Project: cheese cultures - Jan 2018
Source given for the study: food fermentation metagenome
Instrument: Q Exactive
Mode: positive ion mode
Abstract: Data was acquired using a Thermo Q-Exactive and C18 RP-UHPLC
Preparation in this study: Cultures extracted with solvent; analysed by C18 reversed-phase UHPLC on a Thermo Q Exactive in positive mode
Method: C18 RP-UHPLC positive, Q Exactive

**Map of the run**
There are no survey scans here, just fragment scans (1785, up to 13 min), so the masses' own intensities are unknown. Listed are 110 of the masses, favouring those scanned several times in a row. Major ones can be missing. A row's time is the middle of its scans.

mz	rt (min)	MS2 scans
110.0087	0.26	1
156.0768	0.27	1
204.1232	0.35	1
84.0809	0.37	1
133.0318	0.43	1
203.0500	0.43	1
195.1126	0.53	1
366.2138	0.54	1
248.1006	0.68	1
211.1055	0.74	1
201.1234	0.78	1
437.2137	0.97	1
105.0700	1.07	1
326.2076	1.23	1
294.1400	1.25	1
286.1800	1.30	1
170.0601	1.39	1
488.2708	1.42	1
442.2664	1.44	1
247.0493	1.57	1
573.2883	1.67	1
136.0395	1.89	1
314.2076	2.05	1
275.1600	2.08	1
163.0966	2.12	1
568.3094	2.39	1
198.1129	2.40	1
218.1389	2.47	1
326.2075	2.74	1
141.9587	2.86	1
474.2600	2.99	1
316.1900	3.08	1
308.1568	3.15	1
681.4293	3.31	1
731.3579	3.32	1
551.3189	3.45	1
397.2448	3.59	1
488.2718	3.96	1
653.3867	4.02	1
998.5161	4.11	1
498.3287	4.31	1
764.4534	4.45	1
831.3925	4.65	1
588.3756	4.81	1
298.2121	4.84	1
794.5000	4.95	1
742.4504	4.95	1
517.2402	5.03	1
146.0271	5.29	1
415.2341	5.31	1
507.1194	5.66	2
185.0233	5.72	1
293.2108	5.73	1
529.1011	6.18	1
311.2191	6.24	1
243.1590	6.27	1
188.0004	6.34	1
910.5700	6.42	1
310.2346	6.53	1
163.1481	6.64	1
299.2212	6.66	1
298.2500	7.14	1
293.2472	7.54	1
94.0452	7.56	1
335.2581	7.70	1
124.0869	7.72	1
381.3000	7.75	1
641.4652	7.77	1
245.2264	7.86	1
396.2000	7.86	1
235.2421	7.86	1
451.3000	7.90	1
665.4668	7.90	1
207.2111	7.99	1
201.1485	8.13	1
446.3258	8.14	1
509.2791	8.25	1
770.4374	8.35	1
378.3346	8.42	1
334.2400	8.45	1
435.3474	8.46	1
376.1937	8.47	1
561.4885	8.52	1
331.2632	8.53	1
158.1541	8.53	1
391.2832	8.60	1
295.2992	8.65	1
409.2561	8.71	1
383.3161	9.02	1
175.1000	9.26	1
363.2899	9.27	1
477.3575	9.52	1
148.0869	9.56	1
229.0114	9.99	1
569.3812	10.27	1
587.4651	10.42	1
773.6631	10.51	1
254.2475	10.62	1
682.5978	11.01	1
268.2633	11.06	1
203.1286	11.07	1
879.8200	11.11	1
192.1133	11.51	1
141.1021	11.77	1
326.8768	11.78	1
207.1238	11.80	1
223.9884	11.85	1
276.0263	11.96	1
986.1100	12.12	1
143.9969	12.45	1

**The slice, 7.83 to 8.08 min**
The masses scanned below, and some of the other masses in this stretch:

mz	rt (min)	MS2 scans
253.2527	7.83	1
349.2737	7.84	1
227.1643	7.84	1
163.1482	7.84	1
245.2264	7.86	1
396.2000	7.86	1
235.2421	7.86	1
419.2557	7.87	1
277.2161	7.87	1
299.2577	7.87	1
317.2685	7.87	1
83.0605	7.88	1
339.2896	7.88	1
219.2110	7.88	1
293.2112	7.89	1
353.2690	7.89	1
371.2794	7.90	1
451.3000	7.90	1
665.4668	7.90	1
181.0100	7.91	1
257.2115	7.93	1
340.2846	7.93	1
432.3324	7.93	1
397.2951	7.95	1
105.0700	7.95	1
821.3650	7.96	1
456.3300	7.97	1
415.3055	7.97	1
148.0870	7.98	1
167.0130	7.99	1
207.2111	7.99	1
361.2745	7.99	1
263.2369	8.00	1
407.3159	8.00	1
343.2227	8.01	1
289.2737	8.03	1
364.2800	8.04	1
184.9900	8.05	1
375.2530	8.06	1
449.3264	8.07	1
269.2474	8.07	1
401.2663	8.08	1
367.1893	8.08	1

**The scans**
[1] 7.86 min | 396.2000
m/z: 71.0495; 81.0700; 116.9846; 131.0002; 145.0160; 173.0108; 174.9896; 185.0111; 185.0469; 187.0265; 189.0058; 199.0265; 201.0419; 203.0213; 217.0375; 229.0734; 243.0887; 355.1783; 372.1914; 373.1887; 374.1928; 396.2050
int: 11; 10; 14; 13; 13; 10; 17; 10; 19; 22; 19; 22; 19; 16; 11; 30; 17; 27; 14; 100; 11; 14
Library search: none. No formula scored well. Low-mass fragments fit 81.0700 C6H9+, 71.0495 C4H7O+.

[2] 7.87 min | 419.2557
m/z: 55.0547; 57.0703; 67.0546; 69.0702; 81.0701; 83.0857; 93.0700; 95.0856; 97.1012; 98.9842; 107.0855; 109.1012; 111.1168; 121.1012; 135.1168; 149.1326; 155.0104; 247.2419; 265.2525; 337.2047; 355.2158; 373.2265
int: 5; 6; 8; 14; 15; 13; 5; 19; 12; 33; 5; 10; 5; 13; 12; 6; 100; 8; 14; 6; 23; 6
Tentatively CPA(18:1(9Z)/0:0), CCCCCCCCC=CCCCCCCCC(=O)OCC1COP(=O)(O)O1 or a related isomer (C21H39O6P, [M+H]+). (p = 0.50).
Peaks:
265.2525 C18H33O+
247.2419 C18H31+
155.0104 C3H8O5P+
149.1326 C11H17+
135.1168 C10H15+
121.1012 C9H13+
111.1168 C8H15+
109.1012 C8H13+
107.0855 C8H11+
98.9842 H4O4P+
97.1012 C7H13+
95.0856 C7H11+
93.0700 C7H9+
83.0857 C6H11+
81.0701 C6H9+
69.0702 C5H9+
67.0546 C5H7+
57.0703 C4H9+
55.0547 C4H7+

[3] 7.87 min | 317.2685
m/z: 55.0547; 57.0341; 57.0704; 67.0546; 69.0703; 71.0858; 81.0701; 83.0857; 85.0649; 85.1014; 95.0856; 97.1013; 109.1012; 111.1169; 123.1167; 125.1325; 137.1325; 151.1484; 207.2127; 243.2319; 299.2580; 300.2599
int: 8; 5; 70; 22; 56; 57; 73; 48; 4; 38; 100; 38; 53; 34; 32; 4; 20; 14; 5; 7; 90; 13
A weak lead: MG 15:0, C18H36O4, [M+H]+. (p = 0.67).
Peaks:
299.2580 C18H35O3+ (loss of H2O)
243.2319 C15H31O2+ (loss of C3H6O2)
151.1484 C11H19+
137.1325 C10H17+
125.1325 C9H17+
123.1167 C9H15+
111.1169 C8H15+
109.1012 C8H13+
97.1013 C7H13+
95.0856 C7H11+
85.1014 C6H13+
85.0649 C5H9O+
83.0857 C6H11+
81.0701 C6H9+
71.0858 C5H11+
69.0703 C5H9+
67.0546 C5H7+
57.0704 C4H9+
57.0341 C3H5O+
55.0547 C4H7+

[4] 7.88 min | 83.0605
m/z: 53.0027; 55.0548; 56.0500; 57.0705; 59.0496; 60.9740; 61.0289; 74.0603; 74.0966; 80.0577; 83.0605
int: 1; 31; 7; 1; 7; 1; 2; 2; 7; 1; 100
Likely formula C4H6N2 ([M+H]+, ion C4H7N2+).

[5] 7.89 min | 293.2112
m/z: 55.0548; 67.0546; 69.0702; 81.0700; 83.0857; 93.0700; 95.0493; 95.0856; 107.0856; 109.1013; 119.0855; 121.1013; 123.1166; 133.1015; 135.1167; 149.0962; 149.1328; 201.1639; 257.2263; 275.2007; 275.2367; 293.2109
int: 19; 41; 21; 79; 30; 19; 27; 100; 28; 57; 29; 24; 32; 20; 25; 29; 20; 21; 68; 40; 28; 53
The ion is C18H29O3+. (p = 0.98). Class: Fatty Acyls. A better scan would help confirm this.
Peaks:
293.2109 precursor
275.2007 C18H27O2+ (loss of H2O)
201.1639 C15H21+ (loss of C3H8O3)
149.1328 C11H17+
149.0962 C10H13O+
135.1167 C10H15+
133.1015 C10H13+
123.1166 C9H15+
121.1013 C9H13+
119.0855 C9H11+
109.1013 C8H13+
107.0856 C8H11+
95.0856 C7H11+
95.0493 C6H7O+
93.0700 C7H9+
83.0857 C6H11+
81.0700 C6H9+
69.0702 C5H9+
67.0546 C5H7+
55.0548 C4H7+

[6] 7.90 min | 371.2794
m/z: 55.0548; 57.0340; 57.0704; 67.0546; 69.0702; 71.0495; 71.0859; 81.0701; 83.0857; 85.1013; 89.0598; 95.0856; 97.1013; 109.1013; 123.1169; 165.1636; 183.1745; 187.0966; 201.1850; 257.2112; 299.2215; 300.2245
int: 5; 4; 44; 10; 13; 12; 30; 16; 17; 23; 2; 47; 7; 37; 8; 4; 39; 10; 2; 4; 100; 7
Best ion formula, uncertain: C21H39O5+.
Peaks:
299.2215 C17H31O4+ (loss of C4H8O)
257.2112 C15H29O3+
187.0966 C9H15O4+
183.1745 C12H23O+
123.1169 C9H15+
109.1013 C8H13+
97.1013 C7H13+
95.0856 C7H11+
85.1013 C6H13+
83.0857 C6H11+
81.0701 C6H9+
71.0859 C5H11+
71.0495 C4H7O+
69.0702 C5H9+
67.0546 C5H7+
57.0704 C4H9+
57.0340 C3H5O+
55.0548 C4H7+

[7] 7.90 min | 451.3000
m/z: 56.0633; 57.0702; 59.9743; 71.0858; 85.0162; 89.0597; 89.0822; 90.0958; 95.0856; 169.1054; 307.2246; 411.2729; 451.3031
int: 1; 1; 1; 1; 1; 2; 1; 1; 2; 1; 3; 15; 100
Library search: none. No formula scored well. Low-mass fragments fit 95.0856 C7H11+, 89.0597 C4H9O2+, 71.0858 C5H11+, 57.0702 C4H9+.

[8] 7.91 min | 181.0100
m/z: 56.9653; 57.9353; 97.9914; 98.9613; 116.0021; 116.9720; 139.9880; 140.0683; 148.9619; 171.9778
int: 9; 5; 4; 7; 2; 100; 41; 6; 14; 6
Reads as inorganic or metal-containing ion. (p = 0.80)

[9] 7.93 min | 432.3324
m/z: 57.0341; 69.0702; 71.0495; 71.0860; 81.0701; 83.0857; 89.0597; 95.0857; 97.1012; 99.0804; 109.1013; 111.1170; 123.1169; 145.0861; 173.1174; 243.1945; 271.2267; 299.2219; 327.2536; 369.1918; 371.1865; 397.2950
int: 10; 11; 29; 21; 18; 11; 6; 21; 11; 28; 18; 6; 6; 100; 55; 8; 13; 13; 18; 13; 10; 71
Best ion formula, uncertain: C23H46NO6+.
Peaks:
397.2950 C23H41O5+ (loss of H2O + NH3)
327.2536 C19H35O4+
299.2219 C17H31O4+
271.2267 C16H31O3+
243.1945 C14H27O3+
173.1174 C9H17O3+
145.0861 C7H13O3+
123.1169 C9H15+
111.1170 C8H15+
109.1013 C8H13+
99.0804 C6H11O+
97.1012 C7H13+
95.0857 C7H11+
83.0857 C6H11+
81.0701 C6H9+
71.0860 C5H11+
71.0495 C4H7O+
69.0702 C5H9+
57.0341 C3H5O+

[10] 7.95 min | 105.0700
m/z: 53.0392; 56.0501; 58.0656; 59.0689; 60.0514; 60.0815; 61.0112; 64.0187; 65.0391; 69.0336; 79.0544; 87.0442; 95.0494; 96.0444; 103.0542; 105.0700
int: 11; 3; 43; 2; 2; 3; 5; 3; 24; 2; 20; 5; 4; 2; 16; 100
The ion is C8H9+. A better scan would help confirm this.

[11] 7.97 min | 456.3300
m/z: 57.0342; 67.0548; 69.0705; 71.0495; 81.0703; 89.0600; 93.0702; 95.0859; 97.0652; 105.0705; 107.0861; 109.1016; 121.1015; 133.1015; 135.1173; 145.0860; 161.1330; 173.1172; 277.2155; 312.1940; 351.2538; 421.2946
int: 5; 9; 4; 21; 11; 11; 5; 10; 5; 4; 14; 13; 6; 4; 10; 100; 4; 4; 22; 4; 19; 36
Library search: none. Formula candidates: C25H46NO6+, score 0.37. Mass differences fit H2O + NH3 to 421.2946. Low-mass fragments fit 145.0860 C7H13O3+, 135.1173 C10H15+, 121.1015 C9H13+, 109.1016 C8H13+, 107.0861 C8H11+, 95.0859 C7H11+, 93.0702 C7H9+, 89.0600 C4H9O2+, 81.0703 C6H9+, 71.0495 C4H7O+, 67.0548 C5H7+, 57.0342 C3H5O+.

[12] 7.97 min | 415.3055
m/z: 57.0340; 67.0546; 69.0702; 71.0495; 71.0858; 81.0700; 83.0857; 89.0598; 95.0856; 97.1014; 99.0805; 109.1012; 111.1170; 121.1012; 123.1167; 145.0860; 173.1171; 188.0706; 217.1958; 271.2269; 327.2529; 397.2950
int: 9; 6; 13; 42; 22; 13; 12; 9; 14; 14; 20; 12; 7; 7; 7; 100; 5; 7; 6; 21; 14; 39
Best ion formula, uncertain: C23H43O6+.
Peaks:
397.2950 C23H41O5+ (loss of H2O)
327.2529 C19H35O4+ (loss of C4H8O2)
271.2269 C16H31O3+
217.1958 C16H25+
173.1171 C9H17O3+
145.0860 C7H13O3+
123.1167 C9H15+
121.1012 C9H13+
111.1170 C8H15+
109.1012 C8H13+
99.0805 C6H11O+
97.1014 C7H13+
95.0856 C7H11+
83.0857 C6H11+
81.0700 C6H9+
71.0858 C5H11+
71.0495 C4H7O+
69.0702 C5H9+
67.0546 C5H7+
57.0340 C3H5O+

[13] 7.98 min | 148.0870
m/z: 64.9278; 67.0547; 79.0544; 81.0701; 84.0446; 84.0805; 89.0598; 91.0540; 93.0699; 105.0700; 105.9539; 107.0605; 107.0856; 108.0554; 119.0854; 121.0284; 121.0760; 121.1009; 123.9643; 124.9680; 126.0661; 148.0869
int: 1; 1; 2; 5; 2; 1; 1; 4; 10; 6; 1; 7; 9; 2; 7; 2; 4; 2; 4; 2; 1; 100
The ion is C8H10N3+.

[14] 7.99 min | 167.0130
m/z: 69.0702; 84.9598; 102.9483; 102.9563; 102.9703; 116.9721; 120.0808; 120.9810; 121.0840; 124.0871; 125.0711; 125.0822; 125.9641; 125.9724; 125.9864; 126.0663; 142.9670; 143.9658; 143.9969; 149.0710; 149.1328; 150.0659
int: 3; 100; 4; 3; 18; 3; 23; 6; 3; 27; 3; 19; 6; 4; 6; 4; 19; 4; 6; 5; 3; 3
Likely calcium adduct ion: CaC5H7N2O2+. (p = 0.86)

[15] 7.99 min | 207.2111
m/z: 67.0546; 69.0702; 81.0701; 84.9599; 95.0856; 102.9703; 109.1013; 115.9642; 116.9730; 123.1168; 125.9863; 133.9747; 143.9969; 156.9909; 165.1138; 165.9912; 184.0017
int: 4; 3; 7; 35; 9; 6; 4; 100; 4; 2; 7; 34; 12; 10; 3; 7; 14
Best ion formula, uncertain: C15H27+. This ion alone may not settle the call. Some main peaks are unassigned, so the spectrum may be mixed.

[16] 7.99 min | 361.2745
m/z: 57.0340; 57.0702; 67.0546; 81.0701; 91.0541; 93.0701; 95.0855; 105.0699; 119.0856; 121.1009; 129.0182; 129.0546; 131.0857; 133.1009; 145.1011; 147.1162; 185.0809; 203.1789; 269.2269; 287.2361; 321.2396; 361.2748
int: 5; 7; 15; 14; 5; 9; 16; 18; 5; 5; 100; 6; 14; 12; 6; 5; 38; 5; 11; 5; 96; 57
The ion is C23H37O3+.

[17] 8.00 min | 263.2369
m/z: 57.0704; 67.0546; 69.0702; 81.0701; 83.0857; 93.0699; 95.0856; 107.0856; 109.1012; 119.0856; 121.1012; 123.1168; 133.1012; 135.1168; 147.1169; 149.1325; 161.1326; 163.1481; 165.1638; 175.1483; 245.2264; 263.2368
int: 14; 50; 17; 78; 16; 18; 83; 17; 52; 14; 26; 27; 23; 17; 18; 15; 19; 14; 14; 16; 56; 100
The ion is C18H31O+. (p = 1.00).
Peaks:
263.2368 precursor
245.2264 C18H29+ (loss of H2O)
175.1483 C13H19+ (loss of C5H12O)
165.1638 C12H21+ (loss of C6H10O)
163.1481 C12H19+
161.1326 C12H17+
149.1325 C11H17+
147.1169 C11H15+
135.1168 C10H15+
133.1012 C10H13+
123.1168 C9H15+
121.1012 C9H13+
119.0856 C9H11+
109.1012 C8H13+
107.0856 C8H11+
95.0856 C7H11+
93.0699 C7H9+
83.0857 C6H11+
81.0701 C6H9+
69.0702 C5H9+
67.0546 C5H7+
57.0704 C4H9+

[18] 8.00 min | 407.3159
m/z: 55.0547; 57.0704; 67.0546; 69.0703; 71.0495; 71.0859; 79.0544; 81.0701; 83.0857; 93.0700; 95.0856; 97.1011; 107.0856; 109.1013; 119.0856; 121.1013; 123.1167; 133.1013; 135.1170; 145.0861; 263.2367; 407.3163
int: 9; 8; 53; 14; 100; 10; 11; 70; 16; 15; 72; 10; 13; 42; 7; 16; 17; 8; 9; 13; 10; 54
The ion is C25H43O4+. (p = 1.00).
Peaks:
407.3163 precursor
263.2367 C18H31O+
145.0861 C7H13O3+
135.1170 C10H15+
133.1013 C10H13+
123.1167 C9H15+
121.1013 C9H13+
119.0856 C9H11+
109.1013 C8H13+
107.0856 C8H11+
97.1011 C7H13+
95.0856 C7H11+
93.0700 C7H9+
83.0857 C6H11+
81.0701 C6H9+
79.0544 C6H7+
71.0859 C5H11+
71.0495 C4H7O+
69.0703 C5H9+
67.0546 C5H7+
57.0704 C4H9+
55.0547 C4H7+

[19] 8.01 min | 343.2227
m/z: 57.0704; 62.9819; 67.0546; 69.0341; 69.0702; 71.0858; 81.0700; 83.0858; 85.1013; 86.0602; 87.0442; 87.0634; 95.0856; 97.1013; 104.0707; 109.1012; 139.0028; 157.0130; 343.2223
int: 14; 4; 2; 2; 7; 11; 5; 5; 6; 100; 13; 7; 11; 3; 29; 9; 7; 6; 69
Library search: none. Formula candidates: C17H31N2O5+, score 0.56. If C17H31N2O5+: assigned product ions: 157.0130 C6H5O5+, 109.1012 C8H13+, 104.0707 C4H10NO2+, 95.0856 C7H11+, 87.0442 C4H7O2+, 86.0602 C4H8NO+, 85.1013 C6H13+, 83.0858 C6H11+, 81.0700 C6H9+, 71.0858 C5H11+, 69.0702 C5H9+, 57.0704 C4H9+.

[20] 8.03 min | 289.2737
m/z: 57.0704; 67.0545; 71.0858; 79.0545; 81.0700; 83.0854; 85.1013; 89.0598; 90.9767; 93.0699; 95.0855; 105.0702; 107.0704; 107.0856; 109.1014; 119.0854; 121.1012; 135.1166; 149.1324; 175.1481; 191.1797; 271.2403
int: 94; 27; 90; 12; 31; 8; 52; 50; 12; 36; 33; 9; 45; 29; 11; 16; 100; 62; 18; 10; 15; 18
Likely formula C17H36O3 ([M+H]+, ion C17H37O3+). (p = 0.97).
Peaks:
191.1797 C14H23+
149.1324 C11H17+
135.1166 C10H15+
121.1012 C9H13+
109.1014 C8H13+
107.0856 C8H11+
107.0704 C4H11O3+
95.0855 C7H11+
93.0699 C7H9+
85.1013 C6H13+
83.0854 C6H11+
81.0700 C6H9+
79.0545 C6H7+
71.0858 C5H11+
67.0545 C5H7+
57.0704 C4H9+

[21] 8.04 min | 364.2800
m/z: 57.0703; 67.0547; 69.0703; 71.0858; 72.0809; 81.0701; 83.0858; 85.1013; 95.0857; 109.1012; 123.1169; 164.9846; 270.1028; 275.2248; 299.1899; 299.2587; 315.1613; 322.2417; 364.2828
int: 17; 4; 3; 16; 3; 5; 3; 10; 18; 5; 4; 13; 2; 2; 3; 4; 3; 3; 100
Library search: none. Formula candidates: C17H38N3O5+, score 0.34. Low-mass fragments fit 123.1169 C9H15+, 109.1012 C8H13+, 95.0857 C7H11+, 85.1013 C6H13+, 83.0858 C6H11+, 81.0701 C6H9+, 72.0809 C4H10N+, 71.0858 C5H11+, 69.0703 C5H9+, 67.0547 C5H7+, 57.0703 C4H9+.

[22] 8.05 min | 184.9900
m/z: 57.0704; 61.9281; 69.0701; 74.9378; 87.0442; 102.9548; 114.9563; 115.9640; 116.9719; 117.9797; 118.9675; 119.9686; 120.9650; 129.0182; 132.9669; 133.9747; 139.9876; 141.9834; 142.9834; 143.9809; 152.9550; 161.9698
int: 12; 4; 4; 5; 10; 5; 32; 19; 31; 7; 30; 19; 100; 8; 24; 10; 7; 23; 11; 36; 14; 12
Reads as inorganic or metal-containing ion. (p = 0.80)

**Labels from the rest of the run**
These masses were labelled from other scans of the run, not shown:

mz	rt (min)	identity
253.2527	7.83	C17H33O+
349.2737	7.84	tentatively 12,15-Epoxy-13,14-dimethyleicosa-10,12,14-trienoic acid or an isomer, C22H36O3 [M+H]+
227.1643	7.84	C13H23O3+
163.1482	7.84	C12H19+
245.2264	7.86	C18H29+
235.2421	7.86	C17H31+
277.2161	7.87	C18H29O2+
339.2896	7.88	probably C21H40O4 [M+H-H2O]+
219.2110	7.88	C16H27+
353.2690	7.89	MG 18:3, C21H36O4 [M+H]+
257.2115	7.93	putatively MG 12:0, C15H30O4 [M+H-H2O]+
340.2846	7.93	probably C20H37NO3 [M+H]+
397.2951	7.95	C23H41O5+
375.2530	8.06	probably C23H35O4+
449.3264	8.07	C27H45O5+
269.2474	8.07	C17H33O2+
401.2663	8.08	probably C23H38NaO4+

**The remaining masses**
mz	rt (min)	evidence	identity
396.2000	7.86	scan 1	unlabelled
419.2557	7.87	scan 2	tentatively CPA(18:1(9Z)/0:0) or an isomer, C21H39O6P [M+H]+
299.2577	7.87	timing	probably [M+H-H2O]+ of the molecule that gives 317.2685 (tentatively MG 15:0)
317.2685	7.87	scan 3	tentatively MG 15:0, C18H36O4 [M+H]+
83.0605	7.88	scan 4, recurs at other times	probably C4H6N2 [M+H]+ (perhaps background, or a peak's tail)
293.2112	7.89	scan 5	probably C18H29O3+
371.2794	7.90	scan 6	tentatively C21H39O5+
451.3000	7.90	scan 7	unlabelled
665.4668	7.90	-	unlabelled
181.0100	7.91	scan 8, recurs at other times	probably an inorganic or metal-containing ion (perhaps background, or a peak's tail)
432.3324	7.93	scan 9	tentatively C23H46NO6+
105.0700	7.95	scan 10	probably C8H9+
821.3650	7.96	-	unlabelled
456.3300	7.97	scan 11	unlabelled
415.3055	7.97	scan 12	tentatively C23H43O6+
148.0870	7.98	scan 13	probably C8H10N3+
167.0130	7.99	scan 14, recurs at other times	probably a calcium adduct ion (perhaps background, or a peak's tail)
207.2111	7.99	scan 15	tentatively C15H27+ (the spectrum may be mixed)
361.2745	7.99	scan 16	probably C23H37O3+
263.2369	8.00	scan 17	C18H31O+
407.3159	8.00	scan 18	C25H43O4+
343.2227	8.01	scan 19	unlabelled
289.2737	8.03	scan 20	probably C17H36O3 [M+H]+
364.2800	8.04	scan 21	unlabelled
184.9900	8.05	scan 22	probably an inorganic or metal-containing ion
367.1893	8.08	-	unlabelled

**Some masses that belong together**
- At 7.87 min, 2 masses probably come from one molecule, tentatively MG 15:0 (C18H36O4): 317.2685 [M+H]+ and 299.2577 [M+H-H2O]+.